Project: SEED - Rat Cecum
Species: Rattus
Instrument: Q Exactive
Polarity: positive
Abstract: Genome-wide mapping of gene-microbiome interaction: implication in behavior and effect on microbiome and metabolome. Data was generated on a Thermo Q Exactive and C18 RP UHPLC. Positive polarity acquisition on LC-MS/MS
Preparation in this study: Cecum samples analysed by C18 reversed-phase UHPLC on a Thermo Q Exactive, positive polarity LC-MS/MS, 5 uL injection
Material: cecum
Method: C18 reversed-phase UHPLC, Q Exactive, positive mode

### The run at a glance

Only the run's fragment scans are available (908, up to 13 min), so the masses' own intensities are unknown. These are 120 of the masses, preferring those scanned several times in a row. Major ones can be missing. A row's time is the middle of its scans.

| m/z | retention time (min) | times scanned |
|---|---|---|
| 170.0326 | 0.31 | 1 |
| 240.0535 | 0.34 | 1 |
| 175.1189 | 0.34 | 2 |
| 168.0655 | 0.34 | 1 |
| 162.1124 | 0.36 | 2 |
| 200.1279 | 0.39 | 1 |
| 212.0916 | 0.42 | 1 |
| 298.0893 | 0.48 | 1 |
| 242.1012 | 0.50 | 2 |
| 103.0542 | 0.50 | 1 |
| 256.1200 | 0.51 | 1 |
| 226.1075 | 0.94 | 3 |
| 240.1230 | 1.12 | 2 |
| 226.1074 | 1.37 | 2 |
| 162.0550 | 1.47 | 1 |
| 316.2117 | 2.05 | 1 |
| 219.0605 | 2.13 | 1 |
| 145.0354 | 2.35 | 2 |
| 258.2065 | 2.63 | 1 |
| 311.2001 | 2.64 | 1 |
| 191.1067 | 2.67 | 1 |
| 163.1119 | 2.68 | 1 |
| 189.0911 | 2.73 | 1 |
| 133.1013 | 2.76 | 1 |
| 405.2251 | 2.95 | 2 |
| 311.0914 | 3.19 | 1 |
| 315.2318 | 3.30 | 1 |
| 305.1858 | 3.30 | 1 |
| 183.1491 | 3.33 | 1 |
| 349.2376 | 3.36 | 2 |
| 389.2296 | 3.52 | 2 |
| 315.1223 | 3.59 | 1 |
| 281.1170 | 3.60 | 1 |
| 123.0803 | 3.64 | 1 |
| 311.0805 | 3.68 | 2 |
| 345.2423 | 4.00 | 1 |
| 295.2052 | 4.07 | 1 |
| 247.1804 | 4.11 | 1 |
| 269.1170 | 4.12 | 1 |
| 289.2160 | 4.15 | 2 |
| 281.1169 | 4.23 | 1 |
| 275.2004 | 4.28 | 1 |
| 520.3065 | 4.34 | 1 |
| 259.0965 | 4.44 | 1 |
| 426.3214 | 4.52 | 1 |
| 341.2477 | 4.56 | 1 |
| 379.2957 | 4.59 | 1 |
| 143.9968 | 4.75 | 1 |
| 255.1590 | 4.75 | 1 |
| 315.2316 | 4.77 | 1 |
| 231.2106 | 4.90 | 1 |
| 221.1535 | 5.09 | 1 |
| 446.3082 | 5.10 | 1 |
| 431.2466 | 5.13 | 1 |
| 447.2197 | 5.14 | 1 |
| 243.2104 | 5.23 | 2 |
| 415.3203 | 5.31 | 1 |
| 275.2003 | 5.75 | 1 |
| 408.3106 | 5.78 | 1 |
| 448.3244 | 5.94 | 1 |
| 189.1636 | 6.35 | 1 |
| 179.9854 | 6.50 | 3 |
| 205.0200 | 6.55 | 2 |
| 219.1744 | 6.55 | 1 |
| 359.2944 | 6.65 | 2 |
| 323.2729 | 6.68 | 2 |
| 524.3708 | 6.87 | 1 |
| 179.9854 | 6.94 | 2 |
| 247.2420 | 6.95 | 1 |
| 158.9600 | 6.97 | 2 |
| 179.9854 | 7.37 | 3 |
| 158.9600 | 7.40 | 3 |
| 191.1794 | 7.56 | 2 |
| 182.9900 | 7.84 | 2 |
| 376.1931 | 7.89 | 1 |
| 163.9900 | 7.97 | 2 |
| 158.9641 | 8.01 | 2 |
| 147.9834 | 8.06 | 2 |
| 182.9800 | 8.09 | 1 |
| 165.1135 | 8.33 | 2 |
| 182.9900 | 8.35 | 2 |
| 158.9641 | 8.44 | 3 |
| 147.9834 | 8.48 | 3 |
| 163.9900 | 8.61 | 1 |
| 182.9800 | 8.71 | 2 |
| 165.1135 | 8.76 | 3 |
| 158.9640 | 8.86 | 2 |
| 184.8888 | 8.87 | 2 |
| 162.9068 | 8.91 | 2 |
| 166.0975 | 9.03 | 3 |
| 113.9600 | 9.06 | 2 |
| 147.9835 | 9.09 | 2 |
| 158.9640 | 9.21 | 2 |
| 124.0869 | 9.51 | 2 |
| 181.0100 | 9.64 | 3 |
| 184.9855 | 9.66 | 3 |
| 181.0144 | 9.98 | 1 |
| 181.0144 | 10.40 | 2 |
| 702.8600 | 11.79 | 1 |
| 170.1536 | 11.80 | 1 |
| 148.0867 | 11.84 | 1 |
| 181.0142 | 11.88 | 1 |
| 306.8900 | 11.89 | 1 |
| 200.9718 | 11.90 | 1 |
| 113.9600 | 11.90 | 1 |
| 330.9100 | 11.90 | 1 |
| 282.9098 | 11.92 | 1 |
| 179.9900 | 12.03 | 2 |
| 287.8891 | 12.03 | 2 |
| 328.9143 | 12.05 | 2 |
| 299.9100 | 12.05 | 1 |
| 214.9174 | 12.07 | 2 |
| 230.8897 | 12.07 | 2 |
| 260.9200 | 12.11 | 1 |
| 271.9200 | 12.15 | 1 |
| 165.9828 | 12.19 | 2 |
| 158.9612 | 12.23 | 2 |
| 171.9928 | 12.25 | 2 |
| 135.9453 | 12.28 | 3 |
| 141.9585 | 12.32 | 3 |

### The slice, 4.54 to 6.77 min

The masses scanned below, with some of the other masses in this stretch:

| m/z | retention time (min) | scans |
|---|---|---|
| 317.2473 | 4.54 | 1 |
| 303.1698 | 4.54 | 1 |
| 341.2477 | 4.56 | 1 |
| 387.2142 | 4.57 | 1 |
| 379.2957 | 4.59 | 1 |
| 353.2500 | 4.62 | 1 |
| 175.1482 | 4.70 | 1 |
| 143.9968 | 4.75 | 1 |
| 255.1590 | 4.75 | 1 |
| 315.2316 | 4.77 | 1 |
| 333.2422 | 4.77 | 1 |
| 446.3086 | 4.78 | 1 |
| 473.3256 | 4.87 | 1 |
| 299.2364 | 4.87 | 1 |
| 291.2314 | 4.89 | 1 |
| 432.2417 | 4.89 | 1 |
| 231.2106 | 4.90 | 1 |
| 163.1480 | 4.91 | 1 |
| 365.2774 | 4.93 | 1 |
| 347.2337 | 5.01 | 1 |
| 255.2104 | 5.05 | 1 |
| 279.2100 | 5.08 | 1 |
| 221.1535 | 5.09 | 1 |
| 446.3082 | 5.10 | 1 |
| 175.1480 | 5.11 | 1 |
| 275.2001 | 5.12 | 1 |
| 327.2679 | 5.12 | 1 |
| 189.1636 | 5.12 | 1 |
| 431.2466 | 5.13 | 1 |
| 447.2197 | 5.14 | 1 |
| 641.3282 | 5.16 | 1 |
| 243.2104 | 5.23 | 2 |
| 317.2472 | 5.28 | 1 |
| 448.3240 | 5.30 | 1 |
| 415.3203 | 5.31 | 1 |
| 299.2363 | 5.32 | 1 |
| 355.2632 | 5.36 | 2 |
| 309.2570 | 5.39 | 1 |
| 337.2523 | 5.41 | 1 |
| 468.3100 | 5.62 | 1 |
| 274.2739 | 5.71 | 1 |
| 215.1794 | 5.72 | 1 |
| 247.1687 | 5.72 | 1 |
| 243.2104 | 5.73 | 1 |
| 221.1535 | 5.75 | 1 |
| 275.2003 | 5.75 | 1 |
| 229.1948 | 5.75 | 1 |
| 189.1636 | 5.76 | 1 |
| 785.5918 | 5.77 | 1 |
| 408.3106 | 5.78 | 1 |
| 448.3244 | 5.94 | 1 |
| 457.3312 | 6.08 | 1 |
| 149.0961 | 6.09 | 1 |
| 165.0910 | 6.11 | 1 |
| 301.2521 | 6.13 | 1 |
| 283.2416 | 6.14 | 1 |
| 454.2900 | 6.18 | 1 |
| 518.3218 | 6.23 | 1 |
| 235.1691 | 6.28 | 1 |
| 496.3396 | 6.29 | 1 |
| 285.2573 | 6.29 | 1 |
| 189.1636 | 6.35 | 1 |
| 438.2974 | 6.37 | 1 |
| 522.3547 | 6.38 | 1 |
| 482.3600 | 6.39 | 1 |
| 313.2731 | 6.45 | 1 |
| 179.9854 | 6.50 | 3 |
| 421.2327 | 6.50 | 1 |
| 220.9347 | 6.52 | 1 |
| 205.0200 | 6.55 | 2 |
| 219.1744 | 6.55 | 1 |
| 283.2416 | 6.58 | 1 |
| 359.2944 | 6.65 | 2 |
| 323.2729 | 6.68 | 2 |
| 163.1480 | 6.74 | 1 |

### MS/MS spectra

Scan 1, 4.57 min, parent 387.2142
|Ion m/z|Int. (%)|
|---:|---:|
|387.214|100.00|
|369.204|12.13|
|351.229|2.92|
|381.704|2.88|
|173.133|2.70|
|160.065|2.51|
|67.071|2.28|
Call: Tentative composition C21H32NaO5+.
Assigned peaks:
  387.214 C21H32NaO5+ precursor
  369.204 C21H30NaO4+
  173.133 C13H17+

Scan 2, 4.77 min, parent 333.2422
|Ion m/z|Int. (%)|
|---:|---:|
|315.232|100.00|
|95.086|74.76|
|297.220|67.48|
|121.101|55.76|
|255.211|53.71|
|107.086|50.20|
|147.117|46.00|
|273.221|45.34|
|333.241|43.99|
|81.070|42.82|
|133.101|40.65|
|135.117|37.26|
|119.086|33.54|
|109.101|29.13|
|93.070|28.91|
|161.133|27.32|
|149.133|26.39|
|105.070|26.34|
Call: Likely formula C21H32O3 ([M+H]+, ion C21H33O3+).
Assigned peaks:
  333.241 C21H33O3+ precursor
  315.232 C21H31O2+
  273.221 C19H29O+
  255.211 C19H27+
  161.133 C12H17+
  149.133 C11H17+
  147.117 C11H15+
  135.117 C10H15+
  133.101 C10H13+
  121.101 C9H13+
  119.086 C9H11+
  109.101 C8H13+
  107.086 C8H11+
  105.070 C8H9+
  95.086 C7H11+
  93.070 C7H9+
  81.070 C6H9+
Candidates for C21H32O3 [M+H]+, with the chance of each:
  0.24 Alfaxalone, CC(=O)C1CCC2C3CCC4CC(O)CCC4(C)C3C(=O)CC12C
  0.06 CC(=O)C1CCC2C3CCC4CCC(O)CC4(C)C3C(=O)CC12C
  0.05 CC(=O)C1CCC2C3CCC4CCCC(O)C4(C)C3C(=O)CC12C
  0.05 CC(=O)C1CCC2C3CCC4CC(O)C(=O)CC4(C)C3CCC12C
  0.03 CC(=O)C1CCC2(C)C(CCC3C4CCC(=O)OC4(C)CCC32)C1 (in silico)
  0.57 none of these

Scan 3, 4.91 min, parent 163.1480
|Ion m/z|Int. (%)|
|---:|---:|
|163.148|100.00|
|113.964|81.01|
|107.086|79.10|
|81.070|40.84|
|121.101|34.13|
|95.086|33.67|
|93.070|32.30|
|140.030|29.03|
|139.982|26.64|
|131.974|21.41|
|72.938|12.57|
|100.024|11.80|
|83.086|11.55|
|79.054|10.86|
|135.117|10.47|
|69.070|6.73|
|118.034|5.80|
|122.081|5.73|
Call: Ion formula C12H19+; adduct and structure open.
Assigned peaks:
  163.148 C12H19+ precursor
  135.117 C10H15+
  121.101 C9H13+
  107.086 C8H11+
  95.086 C7H11+
  93.070 C7H9+
  83.086 C6H11+
  81.070 C6H9+
  79.054 C6H7+
  69.070 C5H9+

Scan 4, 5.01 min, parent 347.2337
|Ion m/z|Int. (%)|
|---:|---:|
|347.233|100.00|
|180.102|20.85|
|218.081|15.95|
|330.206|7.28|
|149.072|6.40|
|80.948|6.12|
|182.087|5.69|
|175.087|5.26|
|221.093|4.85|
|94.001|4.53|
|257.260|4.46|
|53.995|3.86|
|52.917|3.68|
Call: Likely formula C20H30N2O3 ([M+H]+, ion C20H31N2O3+). A better scan would help confirm this.
Assigned peaks:
  347.233 C20H31N2O3+ precursor
  330.206 C20H28NO3+
  218.081 C12H12NO3+
  180.102 C10H14NO2+
  175.087 C10H11N2O+
  149.072 C8H9N2O+

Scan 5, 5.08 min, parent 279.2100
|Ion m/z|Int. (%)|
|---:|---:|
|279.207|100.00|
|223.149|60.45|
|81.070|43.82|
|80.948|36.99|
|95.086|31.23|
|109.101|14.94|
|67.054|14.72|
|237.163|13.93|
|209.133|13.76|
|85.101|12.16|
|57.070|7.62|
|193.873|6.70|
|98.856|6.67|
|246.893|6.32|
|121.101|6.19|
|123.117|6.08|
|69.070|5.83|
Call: Mass differences fit C3H6 to 237.163. By mass alone: 123.117 C9H15+, 121.101 C9H13+, 109.101 C8H13+, 95.086 C7H11+, 85.101 C6H13+, 81.070 C6H9+, 69.070 C5H9+, 67.054 C5H7+, 57.070 C4H9+.

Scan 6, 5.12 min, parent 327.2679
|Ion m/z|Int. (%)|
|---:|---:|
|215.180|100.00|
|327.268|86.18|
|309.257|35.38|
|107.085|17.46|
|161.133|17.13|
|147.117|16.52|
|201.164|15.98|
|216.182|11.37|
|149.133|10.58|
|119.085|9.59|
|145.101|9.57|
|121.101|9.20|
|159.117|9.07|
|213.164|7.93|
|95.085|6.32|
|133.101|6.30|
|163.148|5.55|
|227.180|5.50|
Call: Ion formula C23H35O+; adduct and structure open.
Assigned peaks:
  327.268 C23H35O+ precursor
  309.257 C23H33+
  227.180 C17H23+
  215.180 C16H23+
  213.164 C16H21+
  201.164 C15H21+
  163.148 C12H19+
  161.133 C12H17+
  159.117 C12H15+
  149.133 C11H17+
  147.117 C11H15+
  145.101 C11H13+
  133.101 C10H13+
  121.101 C9H13+
  119.085 C9H11+
  107.085 C8H11+
  95.085 C7H11+
Candidates for C23H34O [M+H]+, with the chance of each:
  0.07 C=C1C=CCC23CCC4C(CCC5CC(O)CCC54C)C2CCC13
  0.06 C#CC(C)C1CCC2C3CC=C4CC(O)CCC4(C)C3CCC12C
  0.03 CC1CC(O)CC2CCC3=C4CCC5CCCCC5C4=CCC3C12
  0.84 none of these

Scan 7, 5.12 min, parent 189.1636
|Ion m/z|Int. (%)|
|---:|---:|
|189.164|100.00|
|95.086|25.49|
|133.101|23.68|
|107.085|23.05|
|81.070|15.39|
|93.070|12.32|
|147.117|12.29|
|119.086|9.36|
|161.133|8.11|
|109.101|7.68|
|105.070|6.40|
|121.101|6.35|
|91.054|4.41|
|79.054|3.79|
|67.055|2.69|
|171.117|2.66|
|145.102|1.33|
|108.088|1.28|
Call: Ion formula C14H21+; adduct and structure open.
Assigned peaks:
  189.164 C14H21+ precursor
  161.133 C12H17+
  147.117 C11H15+
  145.102 C11H13+
  133.101 C10H13+
  121.101 C9H13+
  119.086 C9H11+
  109.101 C8H13+
  107.085 C8H11+
  105.070 C8H9+
  95.086 C7H11+
  93.070 C7H9+
  91.054 C7H7+
  81.070 C6H9+
  79.054 C6H7+
  67.055 C5H7+

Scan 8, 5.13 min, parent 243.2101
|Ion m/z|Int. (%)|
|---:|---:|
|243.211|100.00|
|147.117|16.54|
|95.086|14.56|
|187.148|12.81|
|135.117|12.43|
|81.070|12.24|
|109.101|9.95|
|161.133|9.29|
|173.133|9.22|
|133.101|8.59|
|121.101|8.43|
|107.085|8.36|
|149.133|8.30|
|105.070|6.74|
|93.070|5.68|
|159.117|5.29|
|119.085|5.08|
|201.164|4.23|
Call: Ion formula C18H27+; adduct and structure open.
Assigned peaks:
  243.211 C18H27+ precursor
  201.164 C15H21+
  187.148 C14H19+
  173.133 C13H17+
  161.133 C12H17+
  159.117 C12H15+
  149.133 C11H17+
  147.117 C11H15+
  135.117 C10H15+
  133.101 C10H13+
  121.101 C9H13+
  119.085 C9H11+
  109.101 C8H13+
  107.085 C8H11+
  105.070 C8H9+
  95.086 C7H11+
  93.070 C7H9+
  81.070 C6H9+

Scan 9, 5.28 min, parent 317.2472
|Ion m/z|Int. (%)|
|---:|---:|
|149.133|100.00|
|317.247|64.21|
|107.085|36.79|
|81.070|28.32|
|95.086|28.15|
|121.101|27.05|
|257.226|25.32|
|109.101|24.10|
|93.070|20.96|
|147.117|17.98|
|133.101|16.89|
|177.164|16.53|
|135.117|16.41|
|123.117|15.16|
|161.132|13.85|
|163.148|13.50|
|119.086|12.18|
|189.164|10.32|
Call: Ion formula C21H33O2+; adduct and structure open.
Assigned peaks:
  317.247 C21H33O2+ precursor
  257.226 C19H29+
  189.164 C14H21+
  177.164 C13H21+
  163.148 C12H19+
  161.132 C12H17+
  149.133 C11H17+
  147.117 C11H15+
  135.117 C10H15+
  133.101 C10H13+
  123.117 C9H15+
  121.101 C9H13+
  119.086 C9H11+
  109.101 C8H13+
  107.085 C8H11+
  95.086 C7H11+
  93.070 C7H9+
  81.070 C6H9+

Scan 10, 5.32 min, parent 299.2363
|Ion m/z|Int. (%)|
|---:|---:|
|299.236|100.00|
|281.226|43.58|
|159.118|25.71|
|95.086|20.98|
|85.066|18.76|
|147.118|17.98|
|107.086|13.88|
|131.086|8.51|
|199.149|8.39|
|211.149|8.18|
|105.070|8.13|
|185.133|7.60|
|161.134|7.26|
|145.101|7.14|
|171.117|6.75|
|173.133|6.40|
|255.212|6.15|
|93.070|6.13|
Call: [M+H-H2O]+ of C21H32O2; best candidate, uncertain: pregnenolone, CC(=O)C1CCC2C3CC=C4CC(O)CCC4(C)C3CCC12C.
Assigned peaks:
  299.236 C21H31O+ precursor
  281.226 C21H29+
  211.149 C16H19+
  199.149 C15H19+
  185.133 C14H17+
  173.133 C13H17+
  171.117 C13H15+
  147.118 C11H15+
  145.101 C11H13+
  131.086 C10H11+
  107.086 C8H11+
  105.070 C8H9+
  95.086 C7H11+
  93.070 C7H9+
  85.066 C5H9O+
Candidates, with the chance of each:
  0.67 pregnenolone, CC(=O)C1CCC2C3CC=C4CC(O)CCC4(C)C3CCC12C as [M+H-H2O]+
  0.16 CC(=O)C1CCC2C3C=CC4=CCCCC4(C)C3CCC12C as [M+H]+
  0.17 none of these

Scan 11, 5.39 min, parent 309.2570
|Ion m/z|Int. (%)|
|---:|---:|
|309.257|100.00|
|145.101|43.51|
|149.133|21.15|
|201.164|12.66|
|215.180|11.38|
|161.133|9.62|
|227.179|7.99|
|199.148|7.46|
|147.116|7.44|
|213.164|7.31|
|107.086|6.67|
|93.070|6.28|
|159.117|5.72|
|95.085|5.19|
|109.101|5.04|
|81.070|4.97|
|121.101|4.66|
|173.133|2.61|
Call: Ion formula C23H33+; adduct and structure open. May be an in-source fragment.
Assigned peaks:
  309.257 C23H33+ precursor
  227.179 C17H23+
  215.180 C16H23+
  213.164 C16H21+
  201.164 C15H21+
  199.148 C15H19+
  173.133 C13H17+
  161.133 C12H17+
  159.117 C12H15+
  149.133 C11H17+
  147.116 C11H15+
  145.101 C11H13+
  121.101 C9H13+
  109.101 C8H13+
  107.086 C8H11+
  95.085 C7H11+
  93.070 C7H9+
  81.070 C6H9+

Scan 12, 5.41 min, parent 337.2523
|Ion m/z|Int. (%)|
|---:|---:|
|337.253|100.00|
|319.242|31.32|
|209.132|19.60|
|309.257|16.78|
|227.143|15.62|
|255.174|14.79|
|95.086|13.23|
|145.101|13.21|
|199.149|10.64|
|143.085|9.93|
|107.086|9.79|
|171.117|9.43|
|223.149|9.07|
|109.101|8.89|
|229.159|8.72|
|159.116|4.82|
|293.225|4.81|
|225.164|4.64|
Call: Ion formula C24H33O+; adduct and structure open.
Assigned peaks:
  337.253 C24H33O+ precursor
  319.242 C24H31+
  309.257 C23H33+
  293.225 C22H29+
  255.174 C18H23O+
  229.159 C16H21O+
  227.143 C16H19O+
  225.164 C17H21+
  223.149 C17H19+
  209.132 C16H17+
  199.149 C15H19+
  171.117 C13H15+
  159.116 C12H15+
  145.101 C11H13+
  143.085 C11H11+
  109.101 C8H13+
  107.086 C8H11+
  95.086 C7H11+

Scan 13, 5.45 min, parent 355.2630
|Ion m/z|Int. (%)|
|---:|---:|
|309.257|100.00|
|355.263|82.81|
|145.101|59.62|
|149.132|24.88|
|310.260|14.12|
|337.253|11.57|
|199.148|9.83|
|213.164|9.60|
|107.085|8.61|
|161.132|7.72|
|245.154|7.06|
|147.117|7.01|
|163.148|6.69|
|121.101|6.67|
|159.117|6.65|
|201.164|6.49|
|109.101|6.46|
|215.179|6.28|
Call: Ion formula C24H35O2+; adduct and structure open. Class: Steroids and steroid derivatives.
Assigned peaks:
  355.263 C24H35O2+ precursor
  337.253 C24H33O+
  309.257 C23H33+
  245.154 C16H21O2+
  215.179 C16H23+
  213.164 C16H21+
  201.164 C15H21+
  199.148 C15H19+
  163.148 C12H19+
  161.132 C12H17+
  159.117 C12H15+
  149.132 C11H17+
  147.117 C11H15+
  145.101 C11H13+
  121.101 C9H13+
  109.101 C8H13+
  107.085 C8H11+

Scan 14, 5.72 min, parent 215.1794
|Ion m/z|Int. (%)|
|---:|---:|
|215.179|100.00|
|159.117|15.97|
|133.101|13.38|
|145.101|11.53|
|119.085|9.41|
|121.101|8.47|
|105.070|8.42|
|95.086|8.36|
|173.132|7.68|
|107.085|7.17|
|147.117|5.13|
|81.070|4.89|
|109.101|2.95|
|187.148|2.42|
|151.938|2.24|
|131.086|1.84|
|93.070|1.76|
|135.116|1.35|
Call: Ion formula C16H23+; adduct and structure open.
Assigned peaks:
  215.179 C16H23+ precursor
  187.148 C14H19+
  173.132 C13H17+
  159.117 C12H15+
  147.117 C11H15+
  145.101 C11H13+
  133.101 C10H13+
  131.086 C10H11+
  121.101 C9H13+
  119.085 C9H11+
  109.101 C8H13+
  107.085 C8H11+
  105.070 C8H9+
  95.086 C7H11+
  93.070 C7H9+
  81.070 C6H9+

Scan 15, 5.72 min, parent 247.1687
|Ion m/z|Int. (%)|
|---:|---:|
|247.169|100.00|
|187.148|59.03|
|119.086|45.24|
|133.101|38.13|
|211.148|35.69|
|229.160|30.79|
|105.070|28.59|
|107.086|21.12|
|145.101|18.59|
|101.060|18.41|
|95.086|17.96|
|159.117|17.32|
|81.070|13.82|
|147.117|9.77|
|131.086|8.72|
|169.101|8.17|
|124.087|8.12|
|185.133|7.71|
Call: Ion formula C16H23O2+; adduct and structure open.
Assigned peaks:
  247.169 C16H23O2+ precursor
  211.148 C16H19+
  187.148 C14H19+
  185.133 C14H17+
  169.101 C13H13+
  159.117 C12H15+
  147.117 C11H15+
  145.101 C11H13+
  133.101 C10H13+
  131.086 C10H11+
  119.086 C9H11+
  107.086 C8H11+
  105.070 C8H9+
  101.060 C5H9O2+
  95.086 C7H11+
  81.070 C6H9+

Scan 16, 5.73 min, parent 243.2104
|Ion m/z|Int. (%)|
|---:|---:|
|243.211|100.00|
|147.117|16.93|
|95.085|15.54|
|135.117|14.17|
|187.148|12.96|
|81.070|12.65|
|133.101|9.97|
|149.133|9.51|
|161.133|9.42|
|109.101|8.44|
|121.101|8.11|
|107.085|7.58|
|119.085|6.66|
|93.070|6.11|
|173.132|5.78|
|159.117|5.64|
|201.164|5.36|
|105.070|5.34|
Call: Ion formula C18H27+; adduct and structure open.
Assigned peaks:
  243.211 C18H27+ precursor
  201.164 C15H21+
  187.148 C14H19+
  173.132 C13H17+
  161.133 C12H17+
  159.117 C12H15+
  149.133 C11H17+
  147.117 C11H15+
  135.117 C10H15+
  133.101 C10H13+
  121.101 C9H13+
  119.085 C9H11+
  109.101 C8H13+
  107.085 C8H11+
  105.070 C8H9+
  95.085 C7H11+
  93.070 C7H9+
  81.070 C6H9+

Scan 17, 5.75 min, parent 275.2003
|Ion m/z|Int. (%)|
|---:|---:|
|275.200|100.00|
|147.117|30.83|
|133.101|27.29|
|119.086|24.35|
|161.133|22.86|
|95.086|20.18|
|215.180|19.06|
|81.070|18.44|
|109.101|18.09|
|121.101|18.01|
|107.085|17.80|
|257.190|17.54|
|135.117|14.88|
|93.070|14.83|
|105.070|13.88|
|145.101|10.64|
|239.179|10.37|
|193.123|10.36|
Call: Ion formula C18H27O2+; adduct and structure open.
Assigned peaks:
  275.200 C18H27O2+ precursor
  257.190 C18H25O+
  239.179 C18H23+
  215.180 C16H23+
  193.123 C12H17O2+
  161.133 C12H17+
  147.117 C11H15+
  145.101 C11H13+
  135.117 C10H15+
  133.101 C10H13+
  121.101 C9H13+
  119.086 C9H11+
  109.101 C8H13+
  107.085 C8H11+
  105.070 C8H9+
  95.086 C7H11+
  93.070 C7H9+
  81.070 C6H9+

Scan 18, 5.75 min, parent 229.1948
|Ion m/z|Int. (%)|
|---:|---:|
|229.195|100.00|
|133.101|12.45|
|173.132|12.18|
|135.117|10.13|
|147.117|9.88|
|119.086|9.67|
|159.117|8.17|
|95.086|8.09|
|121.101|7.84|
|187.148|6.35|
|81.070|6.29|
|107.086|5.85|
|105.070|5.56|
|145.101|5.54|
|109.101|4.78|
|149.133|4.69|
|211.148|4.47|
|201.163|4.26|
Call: Ion formula C17H25+; adduct and structure open.
Assigned peaks:
  229.195 C17H25+ precursor
  201.163 C15H21+
  187.148 C14H19+
  173.132 C13H17+
  159.117 C12H15+
  149.133 C11H17+
  147.117 C11H15+
  145.101 C11H13+
  135.117 C10H15+
  133.101 C10H13+
  121.101 C9H13+
  119.086 C9H11+
  109.101 C8H13+
  107.086 C8H11+
  105.070 C8H9+
  95.086 C7H11+
  81.070 C6H9+

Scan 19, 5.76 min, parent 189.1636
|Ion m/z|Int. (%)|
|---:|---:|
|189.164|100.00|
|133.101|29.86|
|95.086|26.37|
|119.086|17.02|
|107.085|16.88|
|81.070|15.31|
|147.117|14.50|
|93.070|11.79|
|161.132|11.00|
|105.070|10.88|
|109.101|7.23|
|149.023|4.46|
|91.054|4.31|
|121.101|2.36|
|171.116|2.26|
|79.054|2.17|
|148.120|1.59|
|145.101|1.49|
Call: Ion formula C14H21+; adduct and structure open.
Assigned peaks:
  189.164 C14H21+ precursor
  161.132 C12H17+
  147.117 C11H15+
  145.101 C11H13+
  133.101 C10H13+
  121.101 C9H13+
  119.086 C9H11+
  109.101 C8H13+
  107.085 C8H11+
  105.070 C8H9+
  95.086 C7H11+
  93.070 C7H9+
  91.054 C7H7+
  81.070 C6H9+
  79.054 C6H7+

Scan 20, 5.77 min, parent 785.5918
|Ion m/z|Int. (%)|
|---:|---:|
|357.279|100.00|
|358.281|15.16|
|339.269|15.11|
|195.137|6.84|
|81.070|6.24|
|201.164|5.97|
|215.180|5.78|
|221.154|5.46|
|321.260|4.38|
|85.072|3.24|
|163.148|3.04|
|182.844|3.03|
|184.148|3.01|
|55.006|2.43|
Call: Ion formula C48H81O8+; adduct and structure open.
Assigned peaks:
  357.279 C24H37O2+
  339.269 C24H35O+
  221.154 C14H21O2+
  215.180 C16H23+
  201.164 C15H21+
  195.137 C12H19O2+
  81.070 C6H9+

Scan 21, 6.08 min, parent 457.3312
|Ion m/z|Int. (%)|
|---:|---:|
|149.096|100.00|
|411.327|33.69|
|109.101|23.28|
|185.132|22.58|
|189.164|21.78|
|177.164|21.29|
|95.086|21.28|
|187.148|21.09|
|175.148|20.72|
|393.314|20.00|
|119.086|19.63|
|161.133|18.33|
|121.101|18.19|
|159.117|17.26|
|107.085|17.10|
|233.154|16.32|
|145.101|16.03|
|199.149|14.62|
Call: Level 3: related to the [M+H]+ ion of Betulonic acid, C=C(C)C1CCC2(C(=O)O)CCC3(C)C(CCC4C5(C)CCC(=O)C(C)(C)C5CCC43C)C12, with +O -CH2 (+1.9793 Da). (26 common, 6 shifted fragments) Likely C29H44O4, observed as [M+H]+. The link is tentative.
Assigned peaks:
  411.327 C28H43O2+
  393.314 C28H41O+
  233.154 C15H21O2+
  199.149 C15H19+
  189.164 C14H21+
  187.148 C14H19+
  185.132 C14H17+
  177.164 C13H21+
  175.148 C13H19+
  161.133 C12H17+
  159.117 C12H15+
  149.096 C10H13O+
  145.101 C11H13+
  121.101 C9H13+
  119.086 C9H11+
  109.101 C8H13+
  107.085 C8H11+
  95.086 C7H11+

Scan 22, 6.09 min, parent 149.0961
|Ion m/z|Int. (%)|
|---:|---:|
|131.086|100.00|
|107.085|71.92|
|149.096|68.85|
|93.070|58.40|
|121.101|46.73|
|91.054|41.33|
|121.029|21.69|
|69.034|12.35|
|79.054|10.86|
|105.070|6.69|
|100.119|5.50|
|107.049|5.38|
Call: Ion formula C10H13O+; adduct and structure open.
Assigned peaks:
  149.096 C10H13O+ precursor
  131.086 C10H11+
  121.101 C9H13+
  107.085 C8H11+
  107.049 C7H7O+
  105.070 C8H9+
  93.070 C7H9+
  91.054 C7H7+
  79.054 C6H7+
  69.034 C4H5O+

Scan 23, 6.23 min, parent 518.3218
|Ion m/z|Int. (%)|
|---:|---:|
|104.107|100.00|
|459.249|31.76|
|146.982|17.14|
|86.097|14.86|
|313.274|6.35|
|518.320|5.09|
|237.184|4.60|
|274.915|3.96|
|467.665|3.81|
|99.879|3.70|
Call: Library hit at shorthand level: LPC 16:0 | C24H50NO7P | [M+Na]+.
Assigned peaks:
  518.320 C24H50NNaO7P+ precursor
  459.249 C21H41NaO7P+
  313.274 C19H37O3+
  146.982 C2H5NaO4P+
  104.107 C5H14NO+
  86.097 C5H12N+

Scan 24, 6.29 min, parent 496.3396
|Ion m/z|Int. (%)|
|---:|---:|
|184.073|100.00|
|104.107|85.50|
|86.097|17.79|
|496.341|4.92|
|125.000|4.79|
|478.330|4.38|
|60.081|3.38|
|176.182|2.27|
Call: Elutes with scan 23, and together they fit one molecule, C24H50NO7P, as [M+Na]+ there and [M+H]+ here. [M+H]+ of LPC 16:0, C24H50NO7P (rule-based lipid annotation). The spectrum gives chain length, not branching or attachment site.
Assigned peaks:
  496.341 C24H51NO7P+ precursor
  478.330 C24H49NO6P+
  184.073 C5H15NO4P+
  125.000 C2H6O4P+
  104.107 C5H14NO+
  86.097 C5H12N+

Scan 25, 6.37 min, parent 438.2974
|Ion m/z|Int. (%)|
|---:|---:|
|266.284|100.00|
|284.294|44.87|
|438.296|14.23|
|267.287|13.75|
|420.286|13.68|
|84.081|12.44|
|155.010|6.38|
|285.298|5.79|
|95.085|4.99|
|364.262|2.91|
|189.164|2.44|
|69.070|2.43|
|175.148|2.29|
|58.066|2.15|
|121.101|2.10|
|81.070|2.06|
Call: Level 3: C21H44NO6P | [M+H]+ | LPE O-16:1 or isomer.
Assigned peaks:
  438.296 C21H45NO6P+ precursor
  420.286 C21H43NO5P+
  364.262 C18H39NO4P+
  284.294 C18H38NO+
  266.284 C18H36N+
  155.010 C3H8O5P+
  95.085 C7H11+
  84.081 C5H10N+
  81.070 C6H9+

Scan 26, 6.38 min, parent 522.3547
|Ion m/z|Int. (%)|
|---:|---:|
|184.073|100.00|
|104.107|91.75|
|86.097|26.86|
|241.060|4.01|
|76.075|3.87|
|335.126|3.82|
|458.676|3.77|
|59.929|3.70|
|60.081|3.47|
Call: Fragments are those of a lysophosphatidylcholine. Mass fits LPC 18:1, C26H52NO7P, as [M+H]+. Double-bond position and branching are not determined.
Assigned peaks:
  184.073 C5H15NO4P+
  104.107 C5H14NO+
  86.097 C5H12N+

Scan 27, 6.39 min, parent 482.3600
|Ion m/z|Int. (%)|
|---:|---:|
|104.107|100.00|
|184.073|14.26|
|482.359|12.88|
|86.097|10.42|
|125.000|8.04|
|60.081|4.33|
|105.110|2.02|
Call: LPC O-16:0, C24H52NO6P, [M+H]+ (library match). Branching and the place of the chain on the backbone are not determined.
Assigned peaks:
  482.359 C24H53NO6P+ precursor
  184.073 C5H15NO4P+
  125.000 C2H6O4P+
  104.107 C5H14NO+
  86.097 C5H12N+
  60.081 C3H10N+

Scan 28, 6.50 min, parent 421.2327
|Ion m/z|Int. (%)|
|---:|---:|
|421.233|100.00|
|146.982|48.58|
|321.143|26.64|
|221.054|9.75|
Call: Likely formula C18H39O7P ([M+Na]+, ion C18H39NaO7P+).
Assigned peaks:
  421.233 C18H39NaO7P+ precursor
  321.143 C12H27NaO6P+
  221.054 C6H15NaO5P+
  146.982 C2H5NaO4P+
Candidates for C18H39O7P [M+Na]+, with the chance of each:
  0.17 Tri(butoxyethyl)phosphate, CCCCOCCOP(=O)(OCCOCCCC)OCCOCCCC
  0.83 none of these

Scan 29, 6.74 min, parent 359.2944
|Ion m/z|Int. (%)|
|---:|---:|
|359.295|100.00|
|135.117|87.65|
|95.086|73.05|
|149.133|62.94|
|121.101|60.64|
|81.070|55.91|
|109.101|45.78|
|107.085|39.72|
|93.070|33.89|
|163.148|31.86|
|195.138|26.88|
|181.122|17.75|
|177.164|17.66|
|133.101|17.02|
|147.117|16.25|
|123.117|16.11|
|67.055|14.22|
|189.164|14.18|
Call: Putatively Lithocholic acid (C24H40O3, [M+H-H2O]+): CC(CCC(=O)O)C1CCC2C3CCC4CC(O)CCC4(C)C3CCC12C A positional isomer or stereoisomer could give the same spectrum.
Assigned peaks:
  359.295 C24H39O2+ precursor
  195.138 C12H19O2+
  189.164 C14H21+
  181.122 C11H17O2+
  177.164 C13H21+
  163.148 C12H19+
  149.133 C11H17+
  147.117 C11H15+
  135.117 C10H15+
  133.101 C10H13+
  123.117 C9H15+
  121.101 C9H13+
  109.101 C8H13+
  107.085 C8H11+
  95.086 C7H11+
  93.070 C7H9+
  81.070 C6H9+
  67.055 C5H7+

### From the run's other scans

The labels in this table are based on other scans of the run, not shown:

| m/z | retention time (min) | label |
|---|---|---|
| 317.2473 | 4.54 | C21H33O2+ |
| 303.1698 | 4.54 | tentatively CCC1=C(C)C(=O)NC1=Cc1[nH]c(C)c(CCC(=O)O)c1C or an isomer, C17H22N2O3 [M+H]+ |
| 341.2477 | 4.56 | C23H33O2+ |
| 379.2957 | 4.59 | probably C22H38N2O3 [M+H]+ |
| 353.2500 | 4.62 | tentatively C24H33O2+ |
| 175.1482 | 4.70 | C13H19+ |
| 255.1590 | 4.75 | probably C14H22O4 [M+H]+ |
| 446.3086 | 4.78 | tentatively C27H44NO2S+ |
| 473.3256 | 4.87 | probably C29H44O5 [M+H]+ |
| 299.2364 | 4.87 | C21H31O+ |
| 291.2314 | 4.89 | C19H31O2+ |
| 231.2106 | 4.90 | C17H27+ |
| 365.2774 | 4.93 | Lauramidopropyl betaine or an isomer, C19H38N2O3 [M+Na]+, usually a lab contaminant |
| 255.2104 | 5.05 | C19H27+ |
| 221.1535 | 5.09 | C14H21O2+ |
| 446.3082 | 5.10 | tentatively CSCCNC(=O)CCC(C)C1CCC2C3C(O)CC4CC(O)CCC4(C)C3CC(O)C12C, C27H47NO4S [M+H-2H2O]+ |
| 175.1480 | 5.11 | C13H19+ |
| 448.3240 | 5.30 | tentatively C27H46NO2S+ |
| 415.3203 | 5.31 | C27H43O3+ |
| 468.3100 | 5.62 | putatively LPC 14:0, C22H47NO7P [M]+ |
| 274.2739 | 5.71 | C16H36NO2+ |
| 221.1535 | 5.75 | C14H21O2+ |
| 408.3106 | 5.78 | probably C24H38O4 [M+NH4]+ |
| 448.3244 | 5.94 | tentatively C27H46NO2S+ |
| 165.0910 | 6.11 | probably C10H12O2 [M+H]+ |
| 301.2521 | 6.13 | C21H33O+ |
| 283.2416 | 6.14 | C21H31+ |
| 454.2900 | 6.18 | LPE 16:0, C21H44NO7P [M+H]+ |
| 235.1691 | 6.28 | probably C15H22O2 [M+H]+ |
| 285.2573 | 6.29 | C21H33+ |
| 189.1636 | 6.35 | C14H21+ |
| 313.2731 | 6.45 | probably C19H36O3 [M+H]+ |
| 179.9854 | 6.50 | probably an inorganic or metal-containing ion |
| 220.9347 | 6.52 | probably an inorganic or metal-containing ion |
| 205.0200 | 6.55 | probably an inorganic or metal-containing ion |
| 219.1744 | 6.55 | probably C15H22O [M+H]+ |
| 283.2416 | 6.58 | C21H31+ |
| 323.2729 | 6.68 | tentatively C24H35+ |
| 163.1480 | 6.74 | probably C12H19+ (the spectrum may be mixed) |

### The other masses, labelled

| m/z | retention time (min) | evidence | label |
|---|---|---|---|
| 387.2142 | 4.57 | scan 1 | tentatively C21H32NaO5+ |
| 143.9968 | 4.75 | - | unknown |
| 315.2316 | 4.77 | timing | probably [M+H-H2O]+ of the molecule that gives 333.2422 (C21H32O3) |
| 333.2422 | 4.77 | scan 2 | probably C21H32O3 [M+H]+ |
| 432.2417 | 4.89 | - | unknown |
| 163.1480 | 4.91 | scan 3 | C12H19+ |
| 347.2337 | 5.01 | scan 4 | probably C20H30N2O3 [M+H]+ |
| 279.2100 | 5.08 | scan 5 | unknown |
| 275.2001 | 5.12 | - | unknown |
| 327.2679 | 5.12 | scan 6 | C23H35O+ |
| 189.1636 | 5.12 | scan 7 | C14H21+ |
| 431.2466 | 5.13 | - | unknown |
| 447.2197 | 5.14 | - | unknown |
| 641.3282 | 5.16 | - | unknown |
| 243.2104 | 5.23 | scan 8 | C18H27+ |
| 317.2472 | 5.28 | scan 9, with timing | probably [M+H]+ of the molecule that gives 299.2363 (tentatively pregnenolone) |
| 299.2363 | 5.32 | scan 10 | tentatively pregnenolone, C21H32O2 [M+H-H2O]+ |
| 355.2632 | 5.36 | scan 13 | C24H35O2+ |
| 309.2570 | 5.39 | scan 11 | probably C23H33+ |
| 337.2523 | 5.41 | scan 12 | C24H33O+ |
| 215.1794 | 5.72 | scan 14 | C16H23+ |
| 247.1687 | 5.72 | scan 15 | C16H23O2+ |
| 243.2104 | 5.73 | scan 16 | C18H27+ |
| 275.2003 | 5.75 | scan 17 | C18H27O2+ |
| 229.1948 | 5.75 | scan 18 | C17H25+ |
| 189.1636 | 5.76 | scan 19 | C14H21+ |
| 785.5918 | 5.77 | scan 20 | C48H81O8+ |
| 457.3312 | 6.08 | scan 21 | probably C29H44O4 [M+H]+ |
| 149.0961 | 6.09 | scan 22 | C10H13O+ |
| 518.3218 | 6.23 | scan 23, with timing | probably [M+Na]+ of the molecule that gives 496.3396 (LPC 16:0) |
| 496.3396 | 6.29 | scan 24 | LPC 16:0, C24H50NO7P [M+H]+ |
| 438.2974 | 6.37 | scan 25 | tentatively LPE O-16:1 or an isomer, C21H44NO6P [M+H]+ |
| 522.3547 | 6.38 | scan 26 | LPC 18:1, C26H52NO7P [M+H]+ |
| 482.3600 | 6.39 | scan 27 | putatively LPC O-16:0, C24H52NO6P [M+H]+ |
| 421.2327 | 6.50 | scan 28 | probably C18H39O7P [M+Na]+ |
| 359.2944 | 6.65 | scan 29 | putatively Lithocholic acid, C24H40O3 [M+H-H2O]+ |

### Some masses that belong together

- At 4.77 min, 2 masses probably come from one molecule, C21H32O3: 333.2422 [M+H]+ and 315.2316 [M+H-H2O]+.
- At 5.32 min, 2 masses probably come from one molecule, tentatively pregnenolone (C21H32O2): 299.2363 [M+H-H2O]+ and 317.2472 [M+H]+.
- At 6.29 min, 2 masses probably come from one molecule, LPC 16:0 (C24H50NO7P): 496.3396 [M+H]+ and 518.3218 [M+Na]+.